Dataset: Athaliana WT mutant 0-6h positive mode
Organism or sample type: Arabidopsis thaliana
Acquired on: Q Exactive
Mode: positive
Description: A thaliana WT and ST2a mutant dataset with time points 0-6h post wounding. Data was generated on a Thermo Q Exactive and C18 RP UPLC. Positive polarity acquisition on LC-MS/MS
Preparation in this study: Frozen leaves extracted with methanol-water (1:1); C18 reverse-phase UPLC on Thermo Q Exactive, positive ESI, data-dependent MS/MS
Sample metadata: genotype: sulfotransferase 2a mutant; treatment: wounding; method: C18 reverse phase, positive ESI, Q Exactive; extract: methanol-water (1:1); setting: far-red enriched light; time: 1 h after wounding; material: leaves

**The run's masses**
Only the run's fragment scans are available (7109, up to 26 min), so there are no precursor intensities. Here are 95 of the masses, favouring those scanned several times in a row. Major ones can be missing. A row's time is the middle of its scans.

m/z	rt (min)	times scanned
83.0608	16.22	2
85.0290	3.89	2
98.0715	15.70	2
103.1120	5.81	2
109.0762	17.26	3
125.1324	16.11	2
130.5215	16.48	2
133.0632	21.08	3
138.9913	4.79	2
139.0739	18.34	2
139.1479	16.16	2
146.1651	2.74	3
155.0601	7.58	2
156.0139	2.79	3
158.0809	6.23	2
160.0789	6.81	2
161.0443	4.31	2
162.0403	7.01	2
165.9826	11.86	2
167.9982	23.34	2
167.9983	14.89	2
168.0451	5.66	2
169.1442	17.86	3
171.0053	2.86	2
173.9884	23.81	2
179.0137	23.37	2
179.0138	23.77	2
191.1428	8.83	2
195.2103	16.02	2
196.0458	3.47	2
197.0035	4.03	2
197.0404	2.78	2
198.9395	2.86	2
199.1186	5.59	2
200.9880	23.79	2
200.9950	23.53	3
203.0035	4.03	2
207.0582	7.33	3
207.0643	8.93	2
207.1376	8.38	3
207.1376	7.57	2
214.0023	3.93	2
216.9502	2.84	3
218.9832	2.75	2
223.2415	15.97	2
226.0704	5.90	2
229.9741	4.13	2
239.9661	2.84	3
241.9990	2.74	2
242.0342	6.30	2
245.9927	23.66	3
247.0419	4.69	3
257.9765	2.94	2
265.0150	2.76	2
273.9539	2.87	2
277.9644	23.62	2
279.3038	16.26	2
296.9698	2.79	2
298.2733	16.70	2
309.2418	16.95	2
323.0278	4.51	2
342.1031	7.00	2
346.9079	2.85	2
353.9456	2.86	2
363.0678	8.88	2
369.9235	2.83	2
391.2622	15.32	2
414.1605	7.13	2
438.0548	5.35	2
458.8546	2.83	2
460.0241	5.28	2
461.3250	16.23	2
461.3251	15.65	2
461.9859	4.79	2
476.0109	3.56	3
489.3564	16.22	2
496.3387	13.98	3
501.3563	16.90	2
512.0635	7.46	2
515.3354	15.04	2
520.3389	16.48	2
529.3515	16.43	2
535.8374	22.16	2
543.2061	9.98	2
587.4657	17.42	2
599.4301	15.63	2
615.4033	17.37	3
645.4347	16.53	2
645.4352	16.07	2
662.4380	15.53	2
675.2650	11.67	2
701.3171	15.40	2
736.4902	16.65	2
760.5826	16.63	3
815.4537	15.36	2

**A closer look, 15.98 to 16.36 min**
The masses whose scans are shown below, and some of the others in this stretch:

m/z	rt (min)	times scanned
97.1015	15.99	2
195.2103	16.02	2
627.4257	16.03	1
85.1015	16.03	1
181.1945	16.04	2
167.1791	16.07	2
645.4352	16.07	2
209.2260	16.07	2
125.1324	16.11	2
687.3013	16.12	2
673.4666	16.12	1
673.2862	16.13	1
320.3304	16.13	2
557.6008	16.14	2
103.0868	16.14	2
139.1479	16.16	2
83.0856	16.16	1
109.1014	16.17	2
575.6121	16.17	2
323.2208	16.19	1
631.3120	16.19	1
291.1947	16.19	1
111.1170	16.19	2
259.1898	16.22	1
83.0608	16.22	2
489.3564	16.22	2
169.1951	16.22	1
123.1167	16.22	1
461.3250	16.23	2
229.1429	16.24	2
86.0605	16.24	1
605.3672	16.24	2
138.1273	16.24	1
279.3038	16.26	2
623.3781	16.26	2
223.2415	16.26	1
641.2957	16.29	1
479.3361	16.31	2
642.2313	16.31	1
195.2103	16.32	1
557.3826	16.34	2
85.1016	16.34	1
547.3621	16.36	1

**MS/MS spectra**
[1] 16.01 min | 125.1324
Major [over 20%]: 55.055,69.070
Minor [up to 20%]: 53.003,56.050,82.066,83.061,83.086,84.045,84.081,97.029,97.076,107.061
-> Composition C9H17+; not identified further.
Peaks:
- m/z 55.055 C4H7+ (C5H10 lost)
- m/z 69.070 C5H9+ (C4H8 lost)
- m/z 83.086 C6H11+ (C3H6 lost)

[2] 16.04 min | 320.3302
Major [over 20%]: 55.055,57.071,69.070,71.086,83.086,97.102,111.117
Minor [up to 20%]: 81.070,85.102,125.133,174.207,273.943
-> Composition C22H42N+; not identified further.
Peaks:
- m/z 55.055 C4H7+
- m/z 57.071 C4H9+
- m/z 69.070 C5H9+
- m/z 71.086 C5H11+
- m/z 81.070 C6H9+
- m/z 83.086 C6H11+
- m/z 85.102 C6H13+
- m/z 97.102 C7H13+
- m/z 111.117 C8H15+
- m/z 125.133 C9H17+

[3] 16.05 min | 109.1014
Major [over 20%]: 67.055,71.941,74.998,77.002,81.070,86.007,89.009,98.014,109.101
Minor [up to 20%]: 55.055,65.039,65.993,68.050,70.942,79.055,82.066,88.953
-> Composition C8H13+; not identified further. Possibly formed in the source. Much of the strong signal is not assigned to this ion.

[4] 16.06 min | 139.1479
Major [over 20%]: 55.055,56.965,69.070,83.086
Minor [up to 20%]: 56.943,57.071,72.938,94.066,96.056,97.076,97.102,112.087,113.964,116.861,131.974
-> Composition C10H19+; not identified further.
Peaks:
- m/z 55.055 C4H7+ (C6H12 lost)
- m/z 57.071 C4H9+ (C6H10 lost)
- m/z 69.070 C5H9+ (C5H10 lost)
- m/z 83.086 C6H11+ (C4H8 lost)
- m/z 97.102 C7H13+ (C3H6 lost)

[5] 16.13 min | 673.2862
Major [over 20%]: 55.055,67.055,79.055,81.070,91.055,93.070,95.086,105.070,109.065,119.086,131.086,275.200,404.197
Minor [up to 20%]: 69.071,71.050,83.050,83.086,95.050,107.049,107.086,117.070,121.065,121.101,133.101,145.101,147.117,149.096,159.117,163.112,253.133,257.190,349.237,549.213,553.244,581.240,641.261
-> Small ions: 159.117 C12H15+, 147.117 C11H15+, 145.101 C11H13+, 133.101 C10H13+, 131.086 C10H11+, 121.101 C9H13+, 121.065 C8H9O+, 119.086 C9H11+, 117.070 C9H9+, 109.065 C7H9O+, 107.086 C8H11+, 107.049 C7H7O+, 105.070 C8H9+, 95.086 C7H11+, 95.050 C6H7O+, 93.070 C7H9+, 91.055 C7H7+, 83.086 C6H11+, 83.050 C5H7O+, 81.070 C6H9+, 79.055 C6H7+, 71.050 C4H7O+, 69.071 C5H9+, 67.055 C5H7+, 55.055 C4H7+. Often a marker: 91.055 (benzyl or tropylium); isomers are possible.

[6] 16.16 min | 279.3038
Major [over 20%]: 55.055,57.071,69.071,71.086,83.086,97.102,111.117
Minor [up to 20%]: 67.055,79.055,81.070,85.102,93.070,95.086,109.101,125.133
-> Composition C20H39+; not identified further.
Peaks:
- m/z 55.055 C4H7+
- m/z 57.071 C4H9+
- m/z 67.055 C5H7+
- m/z 69.071 C5H9+
- m/z 71.086 C5H11+
- m/z 81.070 C6H9+
- m/z 83.086 C6H11+
- m/z 85.102 C6H13+
- m/z 95.086 C7H11+
- m/z 97.102 C7H13+
- m/z 109.101 C8H13+
- m/z 111.117 C8H15+
- m/z 125.133 C9H17+

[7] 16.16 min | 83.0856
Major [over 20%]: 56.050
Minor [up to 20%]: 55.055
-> Best ion formula, uncertain: C6H11+. Possibly formed in the source. Much of the strong signal is not assigned to this ion.

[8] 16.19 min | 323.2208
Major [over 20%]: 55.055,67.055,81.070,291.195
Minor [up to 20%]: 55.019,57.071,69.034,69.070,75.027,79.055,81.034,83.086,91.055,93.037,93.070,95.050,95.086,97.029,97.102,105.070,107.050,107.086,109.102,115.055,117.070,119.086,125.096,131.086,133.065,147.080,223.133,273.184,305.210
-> Composition C19H31O4+; not identified further.
Peaks:
- m/z 55.019 C3H3O+
- m/z 55.055 C4H7+
- m/z 57.071 C4H9+
- m/z 67.055 C5H7+
- m/z 69.034 C4H5O+
- m/z 69.070 C5H9+
- m/z 79.055 C6H7+
- m/z 81.034 C5H5O+
- m/z 81.070 C6H9+
- m/z 83.086 C6H11+
- m/z 91.055 C7H7+
- m/z 93.070 C7H9+
- m/z 95.050 C6H7O+
- m/z 95.086 C7H11+
- m/z 97.029 C5H5O2+
- m/z 97.102 C7H13+
- m/z 105.070 C8H9+
- m/z 107.050 C7H7O+
- m/z 107.086 C8H11+
- m/z 109.102 C8H13+
- m/z 115.055 C9H7+
- m/z 117.070 C9H9+
- m/z 119.086 C9H11+
- m/z 125.096 C8H13O+
- m/z 131.086 C10H11+
- m/z 133.065 C9H9O+
- m/z 147.080 C10H11O+
- m/z 223.133 C13H19O3+
- m/z 291.195 C18H27O3+ (CH4O lost)

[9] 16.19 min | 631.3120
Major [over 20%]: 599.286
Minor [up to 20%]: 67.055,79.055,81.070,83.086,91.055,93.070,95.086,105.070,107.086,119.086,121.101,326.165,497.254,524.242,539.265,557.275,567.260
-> Formula candidates: C34H47O11+, score 0.26. Small ions: 105.070 C8H9+, 95.086 C7H11+, 93.070 C7H9+, 91.055 C7H7+, 81.070 C6H9+, 79.055 C6H7+, 67.055 C5H7+.

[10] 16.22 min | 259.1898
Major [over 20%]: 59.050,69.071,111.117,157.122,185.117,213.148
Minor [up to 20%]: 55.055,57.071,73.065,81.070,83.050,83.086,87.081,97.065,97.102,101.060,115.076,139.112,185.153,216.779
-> C14H27O4+; most likely C14H26O4 as [M+H]+. No structure assigned.
Peaks:
- m/z 55.055 C4H7+
- m/z 57.071 C4H9+
- m/z 59.050 C3H7O+
- m/z 69.071 C5H9+
- m/z 73.065 C4H9O+
- m/z 81.070 C6H9+
- m/z 83.050 C5H7O+
- m/z 83.086 C6H11+
- m/z 87.081 C5H11O+
- m/z 97.065 C6H9O+
- m/z 97.102 C7H13+
- m/z 101.060 C5H9O2+
- m/z 111.117 C8H15+
- m/z 115.076 C6H11O2+
- m/z 139.112 C9H15O+
- m/z 157.122 C9H17O2+
- m/z 185.117 C10H17O3+ (C4H10O lost)
- m/z 185.153 C11H21O2+ (C3H6O2 lost)
- m/z 213.148 C12H21O3+ (C2H6O lost)

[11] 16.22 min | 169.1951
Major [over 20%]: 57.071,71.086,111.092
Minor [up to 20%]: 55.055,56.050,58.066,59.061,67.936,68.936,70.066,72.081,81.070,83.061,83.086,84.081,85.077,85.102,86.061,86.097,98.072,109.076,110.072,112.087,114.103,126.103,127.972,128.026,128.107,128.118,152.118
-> Small ions: 85.102 C6H13+, 71.086 C5H11+, 57.071 C4H9+, 55.055 C4H7+.

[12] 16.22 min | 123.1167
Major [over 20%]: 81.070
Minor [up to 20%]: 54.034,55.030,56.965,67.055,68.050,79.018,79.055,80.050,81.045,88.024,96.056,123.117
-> Composition C9H15+; not identified further.
Peaks:
- m/z 67.055 C5H7+ (C4H8 lost)
- m/z 79.055 C6H7+ (C3H8 lost)
- m/z 81.070 C6H9+ (C3H6 lost)
- m/z 123.117 precursor

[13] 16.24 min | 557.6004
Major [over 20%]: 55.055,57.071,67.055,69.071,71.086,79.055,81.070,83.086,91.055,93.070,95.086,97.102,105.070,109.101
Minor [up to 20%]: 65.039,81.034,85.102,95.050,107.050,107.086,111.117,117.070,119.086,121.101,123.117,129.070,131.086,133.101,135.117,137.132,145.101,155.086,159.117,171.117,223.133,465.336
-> Best ion formula, uncertain: C40H77+.
Peaks:
- m/z 55.055 C4H7+
- m/z 57.071 C4H9+
- m/z 65.039 C5H5+
- m/z 67.055 C5H7+
- m/z 69.071 C5H9+
- m/z 71.086 C5H11+
- m/z 79.055 C6H7+
- m/z 81.070 C6H9+
- m/z 83.086 C6H11+
- m/z 85.102 C6H13+
- m/z 93.070 C7H9+
- m/z 95.086 C7H11+
- m/z 97.102 C7H13+
- m/z 107.086 C8H11+
- m/z 109.101 C8H13+
- m/z 111.117 C8H15+
- m/z 121.101 C9H13+
- m/z 123.117 C9H15+
- m/z 135.117 C10H15+
- m/z 137.132 C10H17+

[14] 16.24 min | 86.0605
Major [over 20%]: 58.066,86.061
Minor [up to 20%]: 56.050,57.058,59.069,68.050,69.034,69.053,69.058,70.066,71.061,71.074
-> C4H8NO+; most likely C4H7NO as [M+H]+. No structure assigned.
Peaks:
- m/z 56.050 C3H6N+ (CH2O lost)
- m/z 58.066 C3H8N+ (CO lost)
- m/z 68.050 C4H6N+ (H2O lost)
- m/z 69.034 C4H5O+ (NH3 lost)
- m/z 86.061 precursor

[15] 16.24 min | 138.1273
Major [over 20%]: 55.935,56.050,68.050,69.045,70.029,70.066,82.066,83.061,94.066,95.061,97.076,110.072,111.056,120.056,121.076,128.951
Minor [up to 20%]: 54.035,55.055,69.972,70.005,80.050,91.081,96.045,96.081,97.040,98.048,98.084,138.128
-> Best ion formula, uncertain: C9H16N+.

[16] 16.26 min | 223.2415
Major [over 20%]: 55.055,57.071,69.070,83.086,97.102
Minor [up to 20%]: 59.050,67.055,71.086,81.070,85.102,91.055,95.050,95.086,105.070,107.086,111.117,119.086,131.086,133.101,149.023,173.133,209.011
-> Composition C16H31+; not identified further.
Peaks:
- m/z 55.055 C4H7+
- m/z 57.071 C4H9+
- m/z 67.055 C5H7+
- m/z 69.070 C5H9+
- m/z 71.086 C5H11+
- m/z 81.070 C6H9+
- m/z 83.086 C6H11+
- m/z 85.102 C6H13+
- m/z 95.086 C7H11+
- m/z 97.102 C7H13+
- m/z 111.117 C8H15+

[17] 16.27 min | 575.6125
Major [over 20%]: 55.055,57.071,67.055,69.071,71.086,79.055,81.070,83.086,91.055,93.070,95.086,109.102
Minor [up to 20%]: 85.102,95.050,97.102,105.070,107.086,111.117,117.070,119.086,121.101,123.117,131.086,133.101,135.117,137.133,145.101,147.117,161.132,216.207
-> Best ion formula, uncertain: C40H79O+.
Peaks:
- m/z 55.055 C4H7+
- m/z 57.071 C4H9+
- m/z 67.055 C5H7+
- m/z 69.071 C5H9+
- m/z 71.086 C5H11+
- m/z 79.055 C6H7+
- m/z 81.070 C6H9+
- m/z 83.086 C6H11+
- m/z 85.102 C6H13+
- m/z 93.070 C7H9+
- m/z 95.086 C7H11+
- m/z 97.102 C7H13+
- m/z 107.086 C8H11+
- m/z 109.102 C8H13+
- m/z 111.117 C8H15+
- m/z 121.101 C9H13+
- m/z 123.117 C9H15+
- m/z 135.117 C10H15+
- m/z 137.133 C10H17+

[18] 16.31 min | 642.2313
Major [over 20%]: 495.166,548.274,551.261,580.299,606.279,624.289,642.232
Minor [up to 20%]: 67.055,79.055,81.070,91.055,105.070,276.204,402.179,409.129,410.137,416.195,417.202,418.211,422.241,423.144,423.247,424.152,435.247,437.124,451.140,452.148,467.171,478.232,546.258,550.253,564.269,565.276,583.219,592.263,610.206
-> Small ions: 105.070 C8H9+, 91.055 C7H7+, 81.070 C6H9+, 79.055 C6H7+, 67.055 C5H7+.

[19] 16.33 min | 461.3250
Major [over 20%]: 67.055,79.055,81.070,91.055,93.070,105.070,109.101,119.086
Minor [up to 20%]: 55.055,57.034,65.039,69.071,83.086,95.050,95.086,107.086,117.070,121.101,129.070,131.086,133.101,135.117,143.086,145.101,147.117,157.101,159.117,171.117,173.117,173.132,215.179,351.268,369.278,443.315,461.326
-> Composition C28H45O5+; not identified further.
Peaks:
- m/z 55.055 C4H7+
- m/z 57.034 C3H5O+
- m/z 65.039 C5H5+
- m/z 67.055 C5H7+
- m/z 69.071 C5H9+
- m/z 79.055 C6H7+
- m/z 81.070 C6H9+
- m/z 83.086 C6H11+
- m/z 91.055 C7H7+
- m/z 93.070 C7H9+
- m/z 95.050 C6H7O+
- m/z 95.086 C7H11+
- m/z 105.070 C8H9+
- m/z 107.086 C8H11+
- m/z 109.101 C8H13+
- m/z 117.070 C9H9+
- m/z 119.086 C9H11+
- m/z 121.101 C9H13+
- m/z 129.070 C10H9+
- m/z 131.086 C10H11+
- m/z 133.101 C10H13+
- m/z 135.117 C10H15+
- m/z 143.086 C11H11+
- m/z 145.101 C11H13+
- m/z 147.117 C11H15+
- m/z 157.101 C12H13+
- m/z 159.117 C12H15+
- m/z 171.117 C13H15+
- m/z 173.117 C9H17O3+
- m/z 173.132 C13H17+
- m/z 215.179 C16H23+
- m/z 351.268 C25H35O+
- m/z 443.315 C28H43O4+ (H2O lost)
- m/z 461.326 precursor

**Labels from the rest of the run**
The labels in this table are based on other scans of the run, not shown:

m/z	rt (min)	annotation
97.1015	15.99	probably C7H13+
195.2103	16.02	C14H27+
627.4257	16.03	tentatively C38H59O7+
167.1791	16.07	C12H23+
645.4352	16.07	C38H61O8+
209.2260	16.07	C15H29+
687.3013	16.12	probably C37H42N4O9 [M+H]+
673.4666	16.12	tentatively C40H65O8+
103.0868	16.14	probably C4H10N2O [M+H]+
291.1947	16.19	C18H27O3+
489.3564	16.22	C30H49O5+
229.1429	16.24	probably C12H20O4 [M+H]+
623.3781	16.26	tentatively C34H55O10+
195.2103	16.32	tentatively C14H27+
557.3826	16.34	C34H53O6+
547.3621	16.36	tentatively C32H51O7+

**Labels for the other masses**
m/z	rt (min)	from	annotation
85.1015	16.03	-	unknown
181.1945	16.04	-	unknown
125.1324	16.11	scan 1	C9H17+
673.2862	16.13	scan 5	unknown
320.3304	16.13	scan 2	C22H42N+
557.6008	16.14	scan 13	tentatively C40H77+
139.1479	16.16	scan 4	C10H19+
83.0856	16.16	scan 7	tentatively C6H11+ (the spectrum may be mixed)
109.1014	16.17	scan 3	probably C8H13+ (the spectrum may be mixed)
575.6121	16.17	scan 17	tentatively C40H79O+
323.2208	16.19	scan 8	C19H31O4+
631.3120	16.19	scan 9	unknown
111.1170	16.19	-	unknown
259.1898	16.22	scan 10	probably C14H26O4 [M+H]+
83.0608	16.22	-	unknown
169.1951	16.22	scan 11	unknown
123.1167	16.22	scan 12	C9H15+
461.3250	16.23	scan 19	C28H45O5+
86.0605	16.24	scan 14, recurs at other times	probably C4H7NO [M+H]+ (perhaps background, or a peak's tail)
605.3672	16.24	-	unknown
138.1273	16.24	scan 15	tentatively C9H16N+
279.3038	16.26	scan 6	C20H39+
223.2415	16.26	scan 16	C16H31+
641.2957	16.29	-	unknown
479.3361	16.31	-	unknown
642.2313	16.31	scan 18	unknown
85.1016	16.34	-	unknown